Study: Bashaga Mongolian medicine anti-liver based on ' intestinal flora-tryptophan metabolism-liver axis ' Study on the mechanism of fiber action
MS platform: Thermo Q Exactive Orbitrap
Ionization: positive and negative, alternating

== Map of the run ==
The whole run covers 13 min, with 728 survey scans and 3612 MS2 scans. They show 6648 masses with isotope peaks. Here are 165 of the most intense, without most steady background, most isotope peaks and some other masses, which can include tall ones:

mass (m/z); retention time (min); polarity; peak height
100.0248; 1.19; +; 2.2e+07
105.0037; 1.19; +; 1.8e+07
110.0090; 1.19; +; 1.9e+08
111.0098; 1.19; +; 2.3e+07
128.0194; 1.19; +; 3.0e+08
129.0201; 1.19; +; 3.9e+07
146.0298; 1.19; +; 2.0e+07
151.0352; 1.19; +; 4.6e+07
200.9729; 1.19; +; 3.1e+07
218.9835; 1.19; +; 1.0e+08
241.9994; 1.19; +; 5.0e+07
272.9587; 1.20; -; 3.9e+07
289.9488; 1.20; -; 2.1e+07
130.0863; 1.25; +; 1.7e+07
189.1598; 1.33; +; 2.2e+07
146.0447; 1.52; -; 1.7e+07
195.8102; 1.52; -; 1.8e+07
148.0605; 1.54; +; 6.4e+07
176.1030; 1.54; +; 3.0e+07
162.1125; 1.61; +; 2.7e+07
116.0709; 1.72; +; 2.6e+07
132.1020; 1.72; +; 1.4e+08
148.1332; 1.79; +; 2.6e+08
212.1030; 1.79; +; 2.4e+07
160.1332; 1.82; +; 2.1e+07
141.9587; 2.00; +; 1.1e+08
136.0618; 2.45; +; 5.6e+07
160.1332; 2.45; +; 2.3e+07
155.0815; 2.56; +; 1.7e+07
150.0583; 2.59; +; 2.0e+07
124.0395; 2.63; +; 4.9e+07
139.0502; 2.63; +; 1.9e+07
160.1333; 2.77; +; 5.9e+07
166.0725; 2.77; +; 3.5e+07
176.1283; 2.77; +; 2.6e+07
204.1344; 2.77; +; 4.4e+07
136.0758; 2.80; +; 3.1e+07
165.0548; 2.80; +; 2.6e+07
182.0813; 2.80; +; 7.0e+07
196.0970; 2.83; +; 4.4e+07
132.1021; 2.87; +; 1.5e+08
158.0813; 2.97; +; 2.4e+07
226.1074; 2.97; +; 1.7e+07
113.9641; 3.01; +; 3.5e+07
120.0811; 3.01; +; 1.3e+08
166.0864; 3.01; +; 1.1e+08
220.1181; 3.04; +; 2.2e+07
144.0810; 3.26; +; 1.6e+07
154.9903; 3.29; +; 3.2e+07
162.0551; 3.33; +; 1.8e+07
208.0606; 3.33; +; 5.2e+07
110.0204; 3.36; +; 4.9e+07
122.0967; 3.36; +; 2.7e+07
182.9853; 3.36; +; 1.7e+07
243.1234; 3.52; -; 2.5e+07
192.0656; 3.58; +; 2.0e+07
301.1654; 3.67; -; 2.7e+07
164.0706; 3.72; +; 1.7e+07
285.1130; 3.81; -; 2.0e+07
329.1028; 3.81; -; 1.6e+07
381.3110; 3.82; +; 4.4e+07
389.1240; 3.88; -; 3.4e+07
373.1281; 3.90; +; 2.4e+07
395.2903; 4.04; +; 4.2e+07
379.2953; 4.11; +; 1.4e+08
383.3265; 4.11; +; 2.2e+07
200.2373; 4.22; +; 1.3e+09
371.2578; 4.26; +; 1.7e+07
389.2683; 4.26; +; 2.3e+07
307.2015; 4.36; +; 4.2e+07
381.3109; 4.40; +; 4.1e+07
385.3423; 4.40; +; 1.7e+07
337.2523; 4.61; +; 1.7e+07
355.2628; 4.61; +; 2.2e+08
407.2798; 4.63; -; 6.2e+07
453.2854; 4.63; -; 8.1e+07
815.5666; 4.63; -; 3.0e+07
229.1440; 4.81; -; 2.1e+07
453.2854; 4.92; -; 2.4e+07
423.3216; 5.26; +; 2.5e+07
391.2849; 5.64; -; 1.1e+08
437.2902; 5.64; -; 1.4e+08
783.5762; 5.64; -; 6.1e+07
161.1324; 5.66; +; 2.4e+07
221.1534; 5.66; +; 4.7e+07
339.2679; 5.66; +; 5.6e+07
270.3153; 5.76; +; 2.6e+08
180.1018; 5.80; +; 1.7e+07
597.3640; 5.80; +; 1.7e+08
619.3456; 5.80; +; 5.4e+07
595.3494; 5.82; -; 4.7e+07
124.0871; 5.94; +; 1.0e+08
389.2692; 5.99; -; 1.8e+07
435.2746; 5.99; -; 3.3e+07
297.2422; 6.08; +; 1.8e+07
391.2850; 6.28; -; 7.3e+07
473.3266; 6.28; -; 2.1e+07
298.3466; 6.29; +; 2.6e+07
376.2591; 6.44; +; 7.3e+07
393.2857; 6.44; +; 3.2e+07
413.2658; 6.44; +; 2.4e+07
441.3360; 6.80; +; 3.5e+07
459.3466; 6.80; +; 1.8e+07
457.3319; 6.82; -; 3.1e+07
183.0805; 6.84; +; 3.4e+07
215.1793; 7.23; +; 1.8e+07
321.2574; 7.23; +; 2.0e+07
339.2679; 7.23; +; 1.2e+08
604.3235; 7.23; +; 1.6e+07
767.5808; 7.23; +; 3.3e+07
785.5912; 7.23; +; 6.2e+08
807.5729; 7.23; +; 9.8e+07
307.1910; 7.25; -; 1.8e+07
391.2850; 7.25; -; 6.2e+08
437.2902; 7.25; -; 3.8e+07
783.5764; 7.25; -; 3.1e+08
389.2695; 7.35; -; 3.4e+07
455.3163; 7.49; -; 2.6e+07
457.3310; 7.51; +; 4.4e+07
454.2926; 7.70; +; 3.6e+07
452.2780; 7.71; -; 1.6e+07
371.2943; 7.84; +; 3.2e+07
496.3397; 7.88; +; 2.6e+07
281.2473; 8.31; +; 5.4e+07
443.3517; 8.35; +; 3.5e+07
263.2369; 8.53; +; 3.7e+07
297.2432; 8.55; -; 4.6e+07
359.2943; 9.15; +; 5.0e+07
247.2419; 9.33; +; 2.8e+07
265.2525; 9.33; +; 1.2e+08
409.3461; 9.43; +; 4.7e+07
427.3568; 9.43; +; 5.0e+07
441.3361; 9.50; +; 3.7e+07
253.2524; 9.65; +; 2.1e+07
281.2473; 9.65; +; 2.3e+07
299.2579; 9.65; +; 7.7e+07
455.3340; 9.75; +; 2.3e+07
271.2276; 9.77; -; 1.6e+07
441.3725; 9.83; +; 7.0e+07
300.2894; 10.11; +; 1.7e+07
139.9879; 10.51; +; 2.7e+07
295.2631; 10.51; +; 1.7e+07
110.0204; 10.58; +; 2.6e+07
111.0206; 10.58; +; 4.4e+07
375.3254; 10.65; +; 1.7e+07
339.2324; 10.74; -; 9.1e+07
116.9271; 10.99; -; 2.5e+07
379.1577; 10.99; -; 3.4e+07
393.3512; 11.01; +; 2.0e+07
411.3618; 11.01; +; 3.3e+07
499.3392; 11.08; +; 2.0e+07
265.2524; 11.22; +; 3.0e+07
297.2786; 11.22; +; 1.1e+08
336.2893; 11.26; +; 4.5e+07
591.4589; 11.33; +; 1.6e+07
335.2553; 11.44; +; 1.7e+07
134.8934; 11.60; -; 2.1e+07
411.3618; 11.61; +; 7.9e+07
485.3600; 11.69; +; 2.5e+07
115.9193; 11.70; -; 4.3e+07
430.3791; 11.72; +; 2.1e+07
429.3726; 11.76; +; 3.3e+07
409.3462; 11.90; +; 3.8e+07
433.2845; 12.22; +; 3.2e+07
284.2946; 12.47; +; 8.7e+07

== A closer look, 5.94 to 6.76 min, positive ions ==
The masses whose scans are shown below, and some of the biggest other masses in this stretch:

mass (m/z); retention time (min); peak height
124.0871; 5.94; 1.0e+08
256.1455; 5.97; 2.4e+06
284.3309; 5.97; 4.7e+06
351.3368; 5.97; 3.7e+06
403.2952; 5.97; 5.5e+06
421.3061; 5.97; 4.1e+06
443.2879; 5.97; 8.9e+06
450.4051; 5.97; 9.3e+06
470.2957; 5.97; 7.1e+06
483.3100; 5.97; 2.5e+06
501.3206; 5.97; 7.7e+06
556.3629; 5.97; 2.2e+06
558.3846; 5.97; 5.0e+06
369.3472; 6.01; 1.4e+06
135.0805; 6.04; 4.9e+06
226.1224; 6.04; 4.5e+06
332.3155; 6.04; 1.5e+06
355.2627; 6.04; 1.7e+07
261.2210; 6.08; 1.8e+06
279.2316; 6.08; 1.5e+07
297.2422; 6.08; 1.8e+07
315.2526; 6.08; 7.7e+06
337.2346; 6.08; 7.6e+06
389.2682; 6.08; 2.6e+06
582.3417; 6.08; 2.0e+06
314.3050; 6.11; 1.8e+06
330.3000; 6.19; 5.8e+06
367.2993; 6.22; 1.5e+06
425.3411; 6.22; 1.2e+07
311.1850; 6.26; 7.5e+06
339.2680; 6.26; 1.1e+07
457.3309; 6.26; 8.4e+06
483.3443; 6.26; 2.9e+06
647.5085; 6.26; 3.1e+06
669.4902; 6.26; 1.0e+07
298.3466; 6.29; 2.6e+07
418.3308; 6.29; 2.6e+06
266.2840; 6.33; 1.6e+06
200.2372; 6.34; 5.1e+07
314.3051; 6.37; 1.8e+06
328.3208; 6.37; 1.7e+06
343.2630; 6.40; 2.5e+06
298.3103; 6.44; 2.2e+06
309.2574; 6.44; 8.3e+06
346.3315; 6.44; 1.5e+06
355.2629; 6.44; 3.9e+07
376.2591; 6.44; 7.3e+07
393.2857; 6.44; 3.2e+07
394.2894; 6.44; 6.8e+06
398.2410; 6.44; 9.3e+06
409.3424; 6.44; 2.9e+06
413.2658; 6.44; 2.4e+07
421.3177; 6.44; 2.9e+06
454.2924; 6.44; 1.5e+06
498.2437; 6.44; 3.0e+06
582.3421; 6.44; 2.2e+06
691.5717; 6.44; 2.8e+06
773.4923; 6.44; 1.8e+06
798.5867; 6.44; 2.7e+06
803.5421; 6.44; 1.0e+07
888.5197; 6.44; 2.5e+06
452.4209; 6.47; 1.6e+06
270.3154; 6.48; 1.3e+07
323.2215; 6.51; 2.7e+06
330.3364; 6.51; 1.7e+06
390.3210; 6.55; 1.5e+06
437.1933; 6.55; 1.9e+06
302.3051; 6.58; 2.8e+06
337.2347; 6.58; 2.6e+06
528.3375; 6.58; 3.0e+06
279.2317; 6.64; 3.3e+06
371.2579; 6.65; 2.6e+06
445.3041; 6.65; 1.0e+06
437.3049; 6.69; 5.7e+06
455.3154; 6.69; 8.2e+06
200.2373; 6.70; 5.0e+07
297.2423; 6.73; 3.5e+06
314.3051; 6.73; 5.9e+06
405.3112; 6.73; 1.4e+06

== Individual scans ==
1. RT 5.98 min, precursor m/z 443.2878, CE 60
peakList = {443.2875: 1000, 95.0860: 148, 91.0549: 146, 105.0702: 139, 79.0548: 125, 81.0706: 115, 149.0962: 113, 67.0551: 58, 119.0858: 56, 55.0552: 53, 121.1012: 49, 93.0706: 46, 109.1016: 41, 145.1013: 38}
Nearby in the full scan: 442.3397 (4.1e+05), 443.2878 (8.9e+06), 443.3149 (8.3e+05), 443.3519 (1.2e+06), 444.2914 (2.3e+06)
Best ion formula, uncertain: C24H40N2NaO4+. This ion alone may not settle the call. (p = 0.87).
Annotated peaks:
- 55.0552 C4H7+
- 67.0551 C5H7+
- 79.0548 C6H7+
- 81.0706 C6H9+
- 91.0549 C7H7+
- 93.0706 C7H9+
- 95.0860 C7H11+
- 105.0702 C8H9+
- 109.1016 C8H13+
- 119.0858 C9H11+
- 121.1012 C9H13+
- 145.1013 C11H13+
- 149.0962 C10H13O+
- 443.2875 C24H40N2NaO4+ precursor

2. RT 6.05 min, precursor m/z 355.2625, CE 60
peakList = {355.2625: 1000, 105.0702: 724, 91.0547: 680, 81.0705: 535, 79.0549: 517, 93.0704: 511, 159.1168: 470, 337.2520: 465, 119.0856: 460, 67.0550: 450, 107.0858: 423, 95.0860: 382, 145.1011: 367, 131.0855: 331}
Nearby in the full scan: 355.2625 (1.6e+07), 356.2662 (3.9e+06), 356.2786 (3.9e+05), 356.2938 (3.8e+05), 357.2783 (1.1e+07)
Candidate ion formulas, none certain: C24H35O2+ 0.93. Under C24H35O2+: fragments: 159.1168 C12H15+, 145.1011 C11H13+, 131.0855 C10H11+, 119.0856 C9H11+, 107.0858 C8H11+, 105.0702 C8H9+, 95.0860 C7H11+, 93.0704 C7H9+, 91.0547 C7H7+, 81.0705 C6H9+, 79.0549 C6H7+, 67.0550 C5H7+.

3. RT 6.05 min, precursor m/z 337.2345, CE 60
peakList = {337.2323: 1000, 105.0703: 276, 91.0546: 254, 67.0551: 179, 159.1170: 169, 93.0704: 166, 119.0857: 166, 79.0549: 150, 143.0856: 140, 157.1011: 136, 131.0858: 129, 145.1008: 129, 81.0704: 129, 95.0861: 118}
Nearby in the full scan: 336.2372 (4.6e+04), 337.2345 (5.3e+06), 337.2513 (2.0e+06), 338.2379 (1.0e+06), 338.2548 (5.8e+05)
Small ions: 131.0858 C10H11+, 119.0857 C9H11+, 105.0703 C8H9+, 95.0861 C7H11+, 93.0704 C7H9+, 91.0546 C7H7+, 81.0704 C6H9+, 79.0549 C6H7+.

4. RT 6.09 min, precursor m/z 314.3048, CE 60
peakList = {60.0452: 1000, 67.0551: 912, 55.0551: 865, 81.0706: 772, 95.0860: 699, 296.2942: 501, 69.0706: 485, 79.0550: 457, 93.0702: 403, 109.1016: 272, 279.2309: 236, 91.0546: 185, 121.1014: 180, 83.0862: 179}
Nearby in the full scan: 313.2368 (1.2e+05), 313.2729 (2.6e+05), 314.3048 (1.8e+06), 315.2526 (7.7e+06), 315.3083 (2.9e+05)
Likely formula C19H39NO2 ([M+H]+, ion C19H40NO2+). (p = 0.82).
Annotated peaks:
- 55.0551 C4H7+
- 60.0452 C2H6NO+
- 67.0551 C5H7+
- 69.0706 C5H9+
- 79.0550 C6H7+
- 81.0706 C6H9+
- 83.0862 C6H11+
- 91.0546 C7H7+
- 93.0702 C7H9+
- 95.0860 C7H11+
- 109.1016 C8H13+
- 121.1014 C9H13+

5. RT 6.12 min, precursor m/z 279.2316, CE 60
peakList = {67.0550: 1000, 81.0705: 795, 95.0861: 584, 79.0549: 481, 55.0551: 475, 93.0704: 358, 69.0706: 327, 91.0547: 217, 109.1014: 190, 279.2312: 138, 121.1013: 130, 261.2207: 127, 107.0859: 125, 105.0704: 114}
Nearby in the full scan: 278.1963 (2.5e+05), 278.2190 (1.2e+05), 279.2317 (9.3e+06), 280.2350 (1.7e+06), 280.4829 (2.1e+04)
Ion formula C18H31O2+; adduct and structure open. (p = 1.00). Likely class: Fatty Acyls.
Annotated peaks:
- 55.0551 C4H7+
- 67.0550 C5H7+
- 69.0706 C5H9+
- 79.0549 C6H7+
- 81.0705 C6H9+
- 91.0547 C7H7+
- 93.0704 C7H9+
- 95.0861 C7H11+
- 105.0704 C8H9+
- 107.0859 C8H11+
- 109.1014 C8H13+
- 121.1013 C9H13+
- 279.2312 C18H31O2+ precursor

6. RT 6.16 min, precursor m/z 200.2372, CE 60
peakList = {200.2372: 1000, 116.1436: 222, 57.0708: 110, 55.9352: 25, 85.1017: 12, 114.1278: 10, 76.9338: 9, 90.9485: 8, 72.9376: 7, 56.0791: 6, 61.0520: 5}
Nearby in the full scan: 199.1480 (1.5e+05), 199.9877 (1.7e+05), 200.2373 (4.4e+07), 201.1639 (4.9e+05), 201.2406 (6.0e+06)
Ion formula C13H30N+; adduct and structure open. (p = 1.00). Likely class: Organonitrogen compounds.
Annotated peaks:
- 57.0708 C4H9+
- 85.1017 C6H13+
- 114.1278 C7H16N+
- 116.1436 C7H18N+
- 200.2372 C13H30N+ precursor

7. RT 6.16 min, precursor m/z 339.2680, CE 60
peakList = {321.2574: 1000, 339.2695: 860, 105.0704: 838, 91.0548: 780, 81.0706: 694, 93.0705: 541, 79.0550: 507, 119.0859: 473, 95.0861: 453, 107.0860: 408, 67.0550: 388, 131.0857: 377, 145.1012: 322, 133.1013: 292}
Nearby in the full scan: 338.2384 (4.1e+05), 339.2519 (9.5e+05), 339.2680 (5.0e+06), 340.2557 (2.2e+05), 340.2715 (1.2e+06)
Ion formula C24H35O+; adduct and structure open. (p = 0.97).
Annotated peaks:
- 67.0550 C5H7+
- 79.0550 C6H7+
- 81.0706 C6H9+
- 91.0548 C7H7+
- 93.0705 C7H9+
- 95.0861 C7H11+
- 105.0704 C8H9+
- 107.0860 C8H11+
- 119.0859 C9H11+
- 131.0857 C10H11+
- 133.1013 C10H13+
- 145.1012 C11H13+
- 339.2695 C24H35O+ precursor

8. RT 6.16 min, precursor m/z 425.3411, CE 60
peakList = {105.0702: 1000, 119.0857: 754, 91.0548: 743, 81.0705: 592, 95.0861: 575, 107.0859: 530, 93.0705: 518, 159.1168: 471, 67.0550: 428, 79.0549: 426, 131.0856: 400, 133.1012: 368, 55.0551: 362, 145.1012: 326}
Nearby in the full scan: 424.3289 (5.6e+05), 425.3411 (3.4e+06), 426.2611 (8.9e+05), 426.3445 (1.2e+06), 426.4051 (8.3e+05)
Ion formula C29H45O2+; adduct and structure open. (p = 0.99).
Annotated peaks:
- 55.0551 C4H7+
- 67.0550 C5H7+
- 79.0549 C6H7+
- 81.0705 C6H9+
- 91.0548 C7H7+
- 93.0705 C7H9+
- 95.0861 C7H11+
- 105.0702 C8H9+
- 107.0859 C8H11+
- 119.0857 C9H11+
- 131.0856 C10H11+
- 133.1012 C10H13+
- 145.1012 C11H13+
- 159.1168 C12H15+

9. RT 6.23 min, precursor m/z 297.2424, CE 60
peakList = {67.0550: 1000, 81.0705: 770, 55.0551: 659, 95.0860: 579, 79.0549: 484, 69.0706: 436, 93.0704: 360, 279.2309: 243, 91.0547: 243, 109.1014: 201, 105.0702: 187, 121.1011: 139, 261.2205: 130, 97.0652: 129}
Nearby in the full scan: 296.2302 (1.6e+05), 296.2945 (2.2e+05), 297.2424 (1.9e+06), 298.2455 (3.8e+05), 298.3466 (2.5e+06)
A weak lead: FA 18:2;O, C18H32O3, [M+H]+. (p = 0.59).
Annotated peaks:
- 55.0551 C4H7+
- 67.0550 C5H7+
- 69.0706 C5H9+
- 79.0549 C6H7+
- 81.0705 C6H9+
- 91.0547 C7H7+
- 93.0704 C7H9+
- 95.0860 C7H11+
- 97.0652 C6H9O+
- 105.0702 C8H9+
- 109.1014 C8H13+
- 121.1011 C9H13+

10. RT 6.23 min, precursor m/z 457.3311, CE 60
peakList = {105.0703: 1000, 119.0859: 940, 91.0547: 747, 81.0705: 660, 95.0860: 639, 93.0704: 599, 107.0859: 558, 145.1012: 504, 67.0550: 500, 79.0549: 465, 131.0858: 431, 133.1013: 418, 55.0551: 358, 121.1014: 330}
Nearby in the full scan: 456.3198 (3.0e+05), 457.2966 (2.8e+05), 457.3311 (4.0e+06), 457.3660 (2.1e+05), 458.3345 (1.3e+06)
Likely formula C29H44O4 ([M+H]+, ion C29H45O4+). (p = 0.88).
Annotated peaks:
- 55.0551 C4H7+
- 67.0550 C5H7+
- 79.0549 C6H7+
- 81.0705 C6H9+
- 91.0547 C7H7+
- 93.0704 C7H9+
- 95.0860 C7H11+
- 105.0703 C8H9+
- 107.0859 C8H11+
- 119.0859 C9H11+
- 121.1014 C9H13+
- 131.0858 C10H11+
- 133.1013 C10H13+
- 145.1012 C11H13+
Candidates for C29H44O4 [M+H]+, with the chance of each:
- 30-Norhederagenin, C=C1CCC2(C(=O)O)CCC3(C)C(=CCC4C5(C)CCC(O)C(C)(CO)C5CCC43C)C2C1 9%
- CC1=C2C3=CCC4C5(C)CC(O)C(O)C(C)C5CCC4(C)C3(C)CCC2(C(=O)O)CCC1C 4%
- something else 87%

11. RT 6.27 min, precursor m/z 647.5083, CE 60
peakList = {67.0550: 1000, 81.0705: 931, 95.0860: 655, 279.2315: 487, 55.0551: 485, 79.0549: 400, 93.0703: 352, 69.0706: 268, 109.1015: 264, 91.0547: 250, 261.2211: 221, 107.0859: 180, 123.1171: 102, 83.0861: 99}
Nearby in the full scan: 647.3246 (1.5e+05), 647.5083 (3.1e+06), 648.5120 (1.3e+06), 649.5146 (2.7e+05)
Candidate ion formulas, none certain: C36H71O9+ 0.70. If right, neutral C36H70O9, [M+H]+. Under C36H71O9+: assigned ions: 123.1171 C9H15+, 109.1015 C8H13+, 107.0859 C8H11+, 95.0860 C7H11+, 93.0703 C7H9+, 91.0547 C7H7+, 83.0861 C6H11+, 81.0705 C6H9+, 79.0549 C6H7+, 69.0706 C5H9+, 67.0550 C5H7+, 55.0551 C4H7+.

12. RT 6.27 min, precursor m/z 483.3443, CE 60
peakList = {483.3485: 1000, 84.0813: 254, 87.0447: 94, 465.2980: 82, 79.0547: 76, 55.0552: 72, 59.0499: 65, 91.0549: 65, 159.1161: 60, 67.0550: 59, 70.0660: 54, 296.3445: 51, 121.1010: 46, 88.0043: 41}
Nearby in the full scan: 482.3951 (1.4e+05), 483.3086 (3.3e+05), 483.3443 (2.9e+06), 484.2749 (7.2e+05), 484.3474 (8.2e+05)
Small ions: 91.0549 C7H7+, 87.0447 C4H7O2+, 84.0813 C5H10N+, 79.0547 C6H7+, 67.0550 C5H7+.

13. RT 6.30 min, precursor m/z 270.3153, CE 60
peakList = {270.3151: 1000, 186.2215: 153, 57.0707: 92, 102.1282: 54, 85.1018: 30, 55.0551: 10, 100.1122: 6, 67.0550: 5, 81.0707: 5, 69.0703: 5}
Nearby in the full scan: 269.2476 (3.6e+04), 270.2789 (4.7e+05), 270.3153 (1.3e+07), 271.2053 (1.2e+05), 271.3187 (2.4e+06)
Ion formula C18H40N+; adduct and structure open. (p = 1.00). Likely class: Organonitrogen compounds.
Annotated peaks:
- 55.0551 C4H7+
- 57.0707 C4H9+
- 85.1018 C6H13+
- 100.1122 C6H14N+
- 102.1282 C6H16N+
- 186.2215 C12H28N+
- 270.3151 C18H40N+ precursor

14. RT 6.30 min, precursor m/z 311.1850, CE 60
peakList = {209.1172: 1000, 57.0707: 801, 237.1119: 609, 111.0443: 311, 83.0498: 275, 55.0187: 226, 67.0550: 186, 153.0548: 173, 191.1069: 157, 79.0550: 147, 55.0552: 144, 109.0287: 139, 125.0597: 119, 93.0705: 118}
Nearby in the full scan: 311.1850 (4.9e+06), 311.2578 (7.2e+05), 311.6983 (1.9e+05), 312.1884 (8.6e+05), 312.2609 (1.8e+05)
Likely formula C17H26O5 ([M+H]+, ion C17H27O5+). (p = 0.86).
Annotated peaks:
- 55.0187 C3H3O+
- 55.0552 C4H7+
- 57.0707 C4H9+
- 67.0550 C5H7+
- 79.0550 C6H7+
- 83.0498 C5H7O+
- 93.0705 C7H9+
- 109.0287 C6H5O2+
- 111.0443 C6H7O2+
- 125.0597 C7H9O2+
- 153.0548 C8H9O3+
- 191.1069 C12H15O2+
- 209.1172 C12H17O3+

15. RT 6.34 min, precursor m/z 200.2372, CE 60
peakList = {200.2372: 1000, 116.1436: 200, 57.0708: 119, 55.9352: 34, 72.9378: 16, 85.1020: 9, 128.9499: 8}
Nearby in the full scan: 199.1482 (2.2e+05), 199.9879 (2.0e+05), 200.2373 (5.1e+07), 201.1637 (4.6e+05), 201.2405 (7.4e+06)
Ion formula C13H30N+; adduct and structure open. (p = 1.00). Likely class: Organonitrogen compounds.
Annotated peaks:
- 57.0708 C4H9+
- 85.1020 C6H13+
- 116.1436 C7H18N+
- 200.2372 C13H30N+ precursor

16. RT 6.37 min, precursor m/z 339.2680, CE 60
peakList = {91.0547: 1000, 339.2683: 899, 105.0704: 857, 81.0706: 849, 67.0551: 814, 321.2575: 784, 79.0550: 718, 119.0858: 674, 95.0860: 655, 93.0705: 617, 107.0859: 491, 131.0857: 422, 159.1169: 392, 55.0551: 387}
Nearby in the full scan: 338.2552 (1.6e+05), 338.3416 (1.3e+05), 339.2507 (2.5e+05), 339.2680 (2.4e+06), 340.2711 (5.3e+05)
Ion formula C24H35O+; adduct and structure open. (p = 0.97).
Annotated peaks:
- 55.0551 C4H7+
- 67.0551 C5H7+
- 79.0550 C6H7+
- 81.0706 C6H9+
- 91.0547 C7H7+
- 93.0705 C7H9+
- 95.0860 C7H11+
- 105.0704 C8H9+
- 107.0859 C8H11+
- 119.0858 C9H11+
- 131.0857 C10H11+
- 159.1169 C12H15+
- 339.2683 C24H35O+ precursor

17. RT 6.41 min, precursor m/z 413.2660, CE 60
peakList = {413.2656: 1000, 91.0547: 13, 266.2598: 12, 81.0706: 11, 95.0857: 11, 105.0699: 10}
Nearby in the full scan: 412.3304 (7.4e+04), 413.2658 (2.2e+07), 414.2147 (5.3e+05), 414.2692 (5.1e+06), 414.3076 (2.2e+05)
Likely formula C24H38O4 ([M+Na]+, ion C24H38NaO4+). (p = 0.82). Likely class: Steroids and steroid derivatives. This ion alone may not settle the call.
Annotated peaks:
- 81.0706 C6H9+
- 91.0547 C7H7+
- 95.0857 C7H11+
- 105.0699 C8H9+
- 413.2656 C24H38NaO4+ precursor

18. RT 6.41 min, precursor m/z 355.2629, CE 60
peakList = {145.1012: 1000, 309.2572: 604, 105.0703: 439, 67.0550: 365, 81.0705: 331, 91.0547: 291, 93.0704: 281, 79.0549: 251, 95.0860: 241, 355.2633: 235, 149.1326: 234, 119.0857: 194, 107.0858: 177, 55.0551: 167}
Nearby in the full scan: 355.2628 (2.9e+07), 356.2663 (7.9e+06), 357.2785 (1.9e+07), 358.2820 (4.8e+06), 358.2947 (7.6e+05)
Tentatively 12-Ketolithocholic acid, CC(CCC(=O)O)C1CCC2C3CCC4CC(O)CCC4(C)C3CC(=O)C12C (C24H38O4, [M+H-2H2O]+). (p = 0.67). Likely class: Steroids and steroid derivatives.
Annotated peaks:
- 55.0551 C4H7+
- 67.0550 C5H7+
- 79.0549 C6H7+
- 81.0705 C6H9+
- 91.0547 C7H7+
- 93.0704 C7H9+
- 95.0860 C7H11+
- 105.0703 C8H9+
- 107.0858 C8H11+
- 119.0857 C9H11+
- 145.1012 C11H13+
- 149.1326 C11H17+
- 355.2633 C24H35O2+ precursor
Candidates for C24H38O4 [M+H-2H2O]+, with the chance of each:
- 12-Ketolithocholic acid, CC(CCC(=O)O)C1CCC2C3CCC4CC(O)CCC4(C)C3CC(=O)C12C 67%
- something else 33%

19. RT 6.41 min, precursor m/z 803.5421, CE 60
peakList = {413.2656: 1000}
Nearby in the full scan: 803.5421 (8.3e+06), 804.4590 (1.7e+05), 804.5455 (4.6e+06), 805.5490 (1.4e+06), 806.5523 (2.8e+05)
Appears at about the same time as scan 17, and the two masses fit one molecule, C24H38O4, as [M+Na]+ there and [2M+Na]+ here. The ion is then C48H76NaO8+.

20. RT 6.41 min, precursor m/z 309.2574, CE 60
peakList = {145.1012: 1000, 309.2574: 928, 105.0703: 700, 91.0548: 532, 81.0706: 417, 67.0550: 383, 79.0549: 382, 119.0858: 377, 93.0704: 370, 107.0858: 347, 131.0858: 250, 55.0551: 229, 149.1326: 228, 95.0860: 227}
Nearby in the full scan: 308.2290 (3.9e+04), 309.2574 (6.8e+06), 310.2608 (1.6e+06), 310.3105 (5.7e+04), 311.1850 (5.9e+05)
Best ion formula, uncertain: C23H33+. This spectrum alone may not be enough to confirm it. (p = 0.60).
Annotated peaks:
- 55.0551 C4H7+
- 67.0550 C5H7+
- 79.0549 C6H7+
- 81.0706 C6H9+
- 91.0548 C7H7+
- 93.0704 C7H9+
- 95.0860 C7H11+
- 105.0703 C8H9+
- 107.0858 C8H11+
- 119.0858 C9H11+
- 131.0858 C10H11+
- 145.1012 C11H13+
- 149.1326 C11H17+
- 309.2574 C23H33+ precursor

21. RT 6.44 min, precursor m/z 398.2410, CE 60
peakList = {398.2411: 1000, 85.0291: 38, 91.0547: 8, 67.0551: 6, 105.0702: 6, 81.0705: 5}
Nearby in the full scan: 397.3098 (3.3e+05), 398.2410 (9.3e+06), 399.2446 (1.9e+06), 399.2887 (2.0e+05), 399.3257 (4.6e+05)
Tentatively CC(C)(C)C(=O)Nc1cc(NC(=O)C(C)(C)C)cc(NC(=O)C(C)(C)C)c1 (C21H33N3O3, [M+Na]+). This ion alone may not settle the call. (p = 0.61).
Annotated peaks:
- 67.0551 C5H7+
- 81.0705 C6H9+
- 85.0291 C4H5O2+
- 91.0547 C7H7+
- 105.0702 C8H9+
- 398.2411 C21H33N3NaO3+ precursor

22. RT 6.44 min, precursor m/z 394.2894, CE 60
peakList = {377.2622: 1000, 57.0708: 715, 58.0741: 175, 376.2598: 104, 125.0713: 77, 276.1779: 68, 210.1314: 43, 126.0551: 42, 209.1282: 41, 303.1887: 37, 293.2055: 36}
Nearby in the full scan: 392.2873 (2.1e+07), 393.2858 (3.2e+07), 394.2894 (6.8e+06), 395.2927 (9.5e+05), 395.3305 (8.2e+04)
Ion formula C21H37N4O3+; adduct and structure open. The selected precursor is its M+1 isotope peak.

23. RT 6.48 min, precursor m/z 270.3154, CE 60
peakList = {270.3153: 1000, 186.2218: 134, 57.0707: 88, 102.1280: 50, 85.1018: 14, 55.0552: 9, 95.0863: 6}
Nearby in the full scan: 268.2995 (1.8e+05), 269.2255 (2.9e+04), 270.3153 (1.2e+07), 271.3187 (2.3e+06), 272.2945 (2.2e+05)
Ion formula C18H40N+; adduct and structure open. (p = 1.00). Likely class: Organonitrogen compounds.
Annotated peaks:
- 55.0552 C4H7+
- 57.0707 C4H9+
- 85.1018 C6H13+
- 102.1280 C6H16N+
- 186.2218 C12H28N+
- 270.3153 C18H40N+ precursor

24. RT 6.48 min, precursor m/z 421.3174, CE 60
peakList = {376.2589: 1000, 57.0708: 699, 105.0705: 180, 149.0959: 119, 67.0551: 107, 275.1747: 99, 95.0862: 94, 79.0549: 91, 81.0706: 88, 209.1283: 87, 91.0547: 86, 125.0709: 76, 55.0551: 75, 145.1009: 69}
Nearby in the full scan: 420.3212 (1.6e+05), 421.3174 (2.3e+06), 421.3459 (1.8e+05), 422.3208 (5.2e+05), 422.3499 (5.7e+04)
Small ions: 105.0705 C8H9+, 95.0862 C7H11+, 91.0547 C7H7+, 81.0706 C6H9+, 79.0549 C6H7+.

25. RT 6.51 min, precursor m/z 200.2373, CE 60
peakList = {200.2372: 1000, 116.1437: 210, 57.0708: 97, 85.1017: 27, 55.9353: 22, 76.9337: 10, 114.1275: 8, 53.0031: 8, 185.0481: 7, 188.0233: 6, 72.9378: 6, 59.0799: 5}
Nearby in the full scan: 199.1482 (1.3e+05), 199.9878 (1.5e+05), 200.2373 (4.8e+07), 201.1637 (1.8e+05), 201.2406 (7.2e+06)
Ion formula C13H30N+; adduct and structure open. (p = 1.00). Likely class: Organonitrogen compounds.
Annotated peaks:
- 57.0708 C4H9+
- 85.1017 C6H13+
- 114.1275 C7H16N+
- 116.1437 C7H18N+
- 200.2372 C13H30N+ precursor

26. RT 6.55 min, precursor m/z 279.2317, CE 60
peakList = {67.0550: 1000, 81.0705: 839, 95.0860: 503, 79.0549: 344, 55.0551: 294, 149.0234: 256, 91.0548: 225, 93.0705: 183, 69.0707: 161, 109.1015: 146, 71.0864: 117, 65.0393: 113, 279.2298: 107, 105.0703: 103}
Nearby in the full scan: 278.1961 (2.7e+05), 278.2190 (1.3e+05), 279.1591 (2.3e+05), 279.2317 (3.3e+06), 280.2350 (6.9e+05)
Ion formula C18H31O2+; adduct and structure open. (p = 1.00). Likely class: Fatty Acyls.
Annotated peaks:
- 55.0551 C4H7+
- 65.0393 C5H5+
- 67.0550 C5H7+
- 69.0707 C5H9+
- 71.0864 C5H11+
- 79.0549 C6H7+
- 81.0705 C6H9+
- 91.0548 C7H7+
- 93.0705 C7H9+
- 95.0860 C7H11+
- 105.0703 C8H9+
- 109.1015 C8H13+
- 279.2298 C18H31O2+ precursor

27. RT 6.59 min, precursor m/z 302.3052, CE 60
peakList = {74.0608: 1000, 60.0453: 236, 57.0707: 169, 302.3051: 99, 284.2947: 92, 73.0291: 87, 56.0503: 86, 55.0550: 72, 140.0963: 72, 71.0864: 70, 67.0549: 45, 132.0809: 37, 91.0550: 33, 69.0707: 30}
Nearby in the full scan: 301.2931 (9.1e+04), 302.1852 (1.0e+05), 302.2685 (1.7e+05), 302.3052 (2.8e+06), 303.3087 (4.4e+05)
Ion formula C18H40NO2+; adduct and structure open. (p = 1.00).
Annotated peaks:
- 55.0550 C4H7+
- 56.0503 C3H6N+
- 57.0707 C4H9+
- 60.0453 C2H6NO+
- 67.0549 C5H7+
- 71.0864 C5H11+
- 73.0291 C3H5O2+
- 74.0608 C3H8NO+
- 302.3051 C18H40NO2+ precursor

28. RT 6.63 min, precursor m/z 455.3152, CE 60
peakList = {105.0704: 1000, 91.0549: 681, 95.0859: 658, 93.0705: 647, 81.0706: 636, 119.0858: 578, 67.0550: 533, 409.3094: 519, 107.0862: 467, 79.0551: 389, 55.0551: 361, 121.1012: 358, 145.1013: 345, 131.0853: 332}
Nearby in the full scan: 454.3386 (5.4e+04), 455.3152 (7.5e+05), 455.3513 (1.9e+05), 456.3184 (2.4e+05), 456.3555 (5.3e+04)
Ion formula C29H43O4+; adduct and structure open. (p = 0.99).
Annotated peaks:
- 55.0551 C4H7+
- 67.0550 C5H7+
- 79.0551 C6H7+
- 81.0706 C6H9+
- 91.0549 C7H7+
- 93.0705 C7H9+
- 95.0859 C7H11+
- 105.0704 C8H9+
- 107.0862 C8H11+
- 119.0858 C9H11+
- 121.1012 C9H13+
- 131.0853 C10H11+
- 145.1013 C11H13+

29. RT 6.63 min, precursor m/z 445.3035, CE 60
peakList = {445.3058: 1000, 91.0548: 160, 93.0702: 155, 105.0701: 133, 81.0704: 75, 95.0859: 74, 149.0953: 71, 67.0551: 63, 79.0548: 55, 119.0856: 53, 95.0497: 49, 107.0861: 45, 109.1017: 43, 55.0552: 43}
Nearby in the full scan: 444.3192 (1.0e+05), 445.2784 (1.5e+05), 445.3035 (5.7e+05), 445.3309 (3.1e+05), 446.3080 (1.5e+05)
Candidate ion formulas, none certain: C24H42N2NaO4+ 0.13. Small ions: 119.0856 C9H11+, 109.1017 C8H13+, 107.0861 C8H11+, 105.0701 C8H9+, 95.0859 C7H11+, 95.0497 C6H7O+, 93.0702 C7H9+, 91.0548 C7H7+, 81.0704 C6H9+, 79.0548 C6H7+.

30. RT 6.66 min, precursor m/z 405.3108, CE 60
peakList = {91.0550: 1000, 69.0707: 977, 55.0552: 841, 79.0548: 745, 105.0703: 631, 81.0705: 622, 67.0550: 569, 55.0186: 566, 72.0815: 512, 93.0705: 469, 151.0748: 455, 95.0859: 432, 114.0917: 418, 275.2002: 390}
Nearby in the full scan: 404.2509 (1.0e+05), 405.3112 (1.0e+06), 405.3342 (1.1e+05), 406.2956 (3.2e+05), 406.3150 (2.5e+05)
Small ions: 114.0917 C6H12NO+, 105.0703 C8H9+, 95.0859 C7H11+, 93.0705 C7H9+, 91.0550 C7H7+, 81.0705 C6H9+, 79.0548 C6H7+, 72.0815 C4H10N+, 67.0550 C5H7+.

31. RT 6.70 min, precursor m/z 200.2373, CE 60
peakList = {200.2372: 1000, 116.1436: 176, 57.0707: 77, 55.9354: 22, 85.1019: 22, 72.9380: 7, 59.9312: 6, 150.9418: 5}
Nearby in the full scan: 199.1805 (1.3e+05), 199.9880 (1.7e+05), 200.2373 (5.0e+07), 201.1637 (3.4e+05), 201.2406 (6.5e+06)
Ion formula C13H30N+; adduct and structure open. (p = 1.00). Likely class: Organonitrogen compounds.
Annotated peaks:
- 57.0707 C4H9+
- 85.1019 C6H13+
- 116.1436 C7H18N+
- 200.2372 C13H30N+ precursor

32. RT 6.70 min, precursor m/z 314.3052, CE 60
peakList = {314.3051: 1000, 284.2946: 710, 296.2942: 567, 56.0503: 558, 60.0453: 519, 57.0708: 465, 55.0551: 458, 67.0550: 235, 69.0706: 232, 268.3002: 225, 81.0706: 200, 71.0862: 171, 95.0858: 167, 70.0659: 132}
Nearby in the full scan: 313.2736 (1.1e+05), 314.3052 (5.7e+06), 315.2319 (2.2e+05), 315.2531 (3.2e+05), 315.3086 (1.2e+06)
Ion formula C19H40NO2+; adduct and structure open. (p = 1.00).
Annotated peaks:
- 55.0551 C4H7+
- 56.0503 C3H6N+
- 57.0708 C4H9+
- 60.0453 C2H6NO+
- 67.0550 C5H7+
- 69.0706 C5H9+
- 70.0659 C4H8N+
- 71.0862 C5H11+
- 81.0706 C6H9+
- 95.0858 C7H11+
- 268.3002 C18H38N+
- 314.3051 C19H40NO2+ precursor
Candidates for C19H39NO2 [M+H]+, with the chance of each:
- 2-amino-1-hydroxynonadecan-3-one, CCCCCCCCCCCCCCCCC(=O)C(N)CO 10%
- something else 90%

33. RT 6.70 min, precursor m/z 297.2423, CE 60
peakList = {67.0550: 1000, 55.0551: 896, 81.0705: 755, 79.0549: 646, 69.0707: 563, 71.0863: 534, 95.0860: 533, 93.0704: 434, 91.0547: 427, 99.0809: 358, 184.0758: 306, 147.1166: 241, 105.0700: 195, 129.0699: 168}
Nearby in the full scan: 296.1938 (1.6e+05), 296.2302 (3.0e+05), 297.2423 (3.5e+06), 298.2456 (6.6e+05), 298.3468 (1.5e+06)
Small ions: 99.0809 C6H11O+, 95.0860 C7H11+, 93.0704 C7H9+, 91.0547 C7H7+, 81.0705 C6H9+, 79.0549 C6H7+, 71.0863 C5H11+, 69.0707 C5H9+.

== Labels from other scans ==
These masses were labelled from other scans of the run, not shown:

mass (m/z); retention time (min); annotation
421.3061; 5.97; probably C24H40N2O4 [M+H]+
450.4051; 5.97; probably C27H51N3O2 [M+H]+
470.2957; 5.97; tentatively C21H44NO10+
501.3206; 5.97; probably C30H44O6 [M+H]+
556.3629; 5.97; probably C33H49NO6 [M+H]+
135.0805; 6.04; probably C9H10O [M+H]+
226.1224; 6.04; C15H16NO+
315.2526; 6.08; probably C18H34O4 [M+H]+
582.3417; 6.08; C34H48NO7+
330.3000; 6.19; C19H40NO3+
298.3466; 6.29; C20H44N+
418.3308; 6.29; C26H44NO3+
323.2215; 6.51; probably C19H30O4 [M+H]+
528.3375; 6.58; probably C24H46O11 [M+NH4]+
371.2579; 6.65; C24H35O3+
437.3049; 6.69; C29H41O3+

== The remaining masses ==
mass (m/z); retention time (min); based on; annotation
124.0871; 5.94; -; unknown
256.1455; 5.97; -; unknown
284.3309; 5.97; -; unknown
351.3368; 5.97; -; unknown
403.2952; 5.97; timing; probably [M+H-H2O]+ of the molecule that gives 421.3061 (C24H40N2O4)
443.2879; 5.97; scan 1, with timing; probably [M+Na]+ of the molecule that gives 421.3061 (C24H40N2O4)
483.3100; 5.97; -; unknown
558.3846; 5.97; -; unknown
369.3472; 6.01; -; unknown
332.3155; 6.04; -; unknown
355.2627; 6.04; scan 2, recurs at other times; unknown (perhaps background, or a peak's tail)
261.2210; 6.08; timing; probably [M+H-2H2O]+ of the molecule that gives 297.2422 (tentatively FA 18:2;O)
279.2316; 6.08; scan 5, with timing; probably [M+H-H2O]+ of the molecule that gives 297.2422 (tentatively FA 18:2;O)
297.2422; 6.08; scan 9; tentatively FA 18:2;O, C18H32O3 [M+H]+
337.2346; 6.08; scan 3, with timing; probably [M+Na]+ of the molecule that gives 315.2526 (C18H34O4)
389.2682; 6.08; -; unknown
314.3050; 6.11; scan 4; probably C19H39NO2 [M+H]+
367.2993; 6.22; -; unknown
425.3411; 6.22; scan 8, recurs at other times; C29H45O2+ (perhaps background, or a peak's tail)
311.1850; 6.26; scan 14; probably C17H26O5 [M+H]+
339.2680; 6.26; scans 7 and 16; C24H35O+
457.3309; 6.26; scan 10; probably C29H44O4 [M+H]+
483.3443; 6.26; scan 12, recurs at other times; unknown (perhaps background, or a peak's tail)
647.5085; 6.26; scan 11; unknown
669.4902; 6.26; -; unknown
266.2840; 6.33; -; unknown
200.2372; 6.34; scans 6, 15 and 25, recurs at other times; C13H30N+ (perhaps background, or a peak's tail)
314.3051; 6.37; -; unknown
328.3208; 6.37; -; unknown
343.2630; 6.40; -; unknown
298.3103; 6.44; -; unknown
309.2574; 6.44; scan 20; tentatively C23H33+
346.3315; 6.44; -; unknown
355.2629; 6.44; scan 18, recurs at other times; tentatively 12-Ketolithocholic acid, C24H38O4 [M+H-2H2O]+ (perhaps background, or a peak's tail)
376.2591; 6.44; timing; probably [M+H]+ of the molecule that gives 398.2410 (C21H33N3O3), usually a lab contaminant
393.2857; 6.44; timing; probably [M+NH4]+ of the molecule that gives 398.2410 (C21H33N3O3), usually a lab contaminant
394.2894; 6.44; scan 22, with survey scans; probably an isotope peak of 393.2857
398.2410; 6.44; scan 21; tentatively CC(C)(C)C(=O)Nc1cc(NC(=O)C(C)(C)C)cc(NC(=O)C(C)(C)C)c1, C21H33N3O3 [M+Na]+, usually a lab contaminant
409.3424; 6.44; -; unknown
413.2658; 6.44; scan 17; probably C24H38O4 [M+Na]+
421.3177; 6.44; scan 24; unknown
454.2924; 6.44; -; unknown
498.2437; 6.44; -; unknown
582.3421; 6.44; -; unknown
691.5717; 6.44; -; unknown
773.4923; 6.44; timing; probably [2M+Na]+ of the molecule that gives 398.2410 (C21H33N3O3), usually a lab contaminant
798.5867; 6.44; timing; probably [2M+NH4]+ of the molecule that gives 413.2658 (C24H38O4)
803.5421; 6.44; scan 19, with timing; probably [2M+Na]+ of the molecule that gives 413.2658 (C24H38O4)
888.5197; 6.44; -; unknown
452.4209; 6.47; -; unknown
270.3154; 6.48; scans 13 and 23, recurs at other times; C18H40N+ (perhaps background, or a peak's tail)
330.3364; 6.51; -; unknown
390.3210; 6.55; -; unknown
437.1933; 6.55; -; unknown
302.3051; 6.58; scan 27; C18H40NO2+
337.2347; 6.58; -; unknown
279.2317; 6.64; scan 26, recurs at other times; C18H31O2+ (perhaps background, or a peak's tail)
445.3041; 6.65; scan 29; unknown
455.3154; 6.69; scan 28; C29H43O4+
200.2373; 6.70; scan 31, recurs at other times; C13H30N+ (perhaps background, or a peak's tail)
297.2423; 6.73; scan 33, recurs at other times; unknown (perhaps background, or a peak's tail)
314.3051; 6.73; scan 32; C19H40NO2+
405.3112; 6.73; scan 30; unknown

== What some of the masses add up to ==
- At 5.97 min, 3 masses probably come from one molecule, C24H40N2O4: 421.3061 [M+H]+, 443.2879 [M+Na]+ and 403.2952 [M+H-H2O]+.
- At 6.08 min, 3 masses probably come from one molecule, tentatively FA 18:2;O (C18H32O3): 297.2422 [M+H]+, 279.2316 [M+H-H2O]+ and 261.2210 [M+H-2H2O]+.
- At 6.08 min, 2 masses probably come from one molecule, C18H34O4: 315.2526 [M+H]+ and 337.2346 [M+Na]+.
- At 6.44 min, 4 masses probably come from one molecule, tentatively CC(C)(C)C(=O)Nc1cc(NC(=O)C(C)(C)C)cc(NC(=O)C(C)(C)C)c1 (C21H33N3O3), usually a lab contaminant: 398.2410 [M+Na]+, 376.2591 [M+H]+, 393.2857 [M+NH4]+ and 773.4923 [2M+Na]+.
- At 6.44 min, 3 masses probably come from one molecule, C24H38O4: 413.2658 [M+Na]+, 803.5421 [2M+Na]+ and 798.5867 [2M+NH4]+.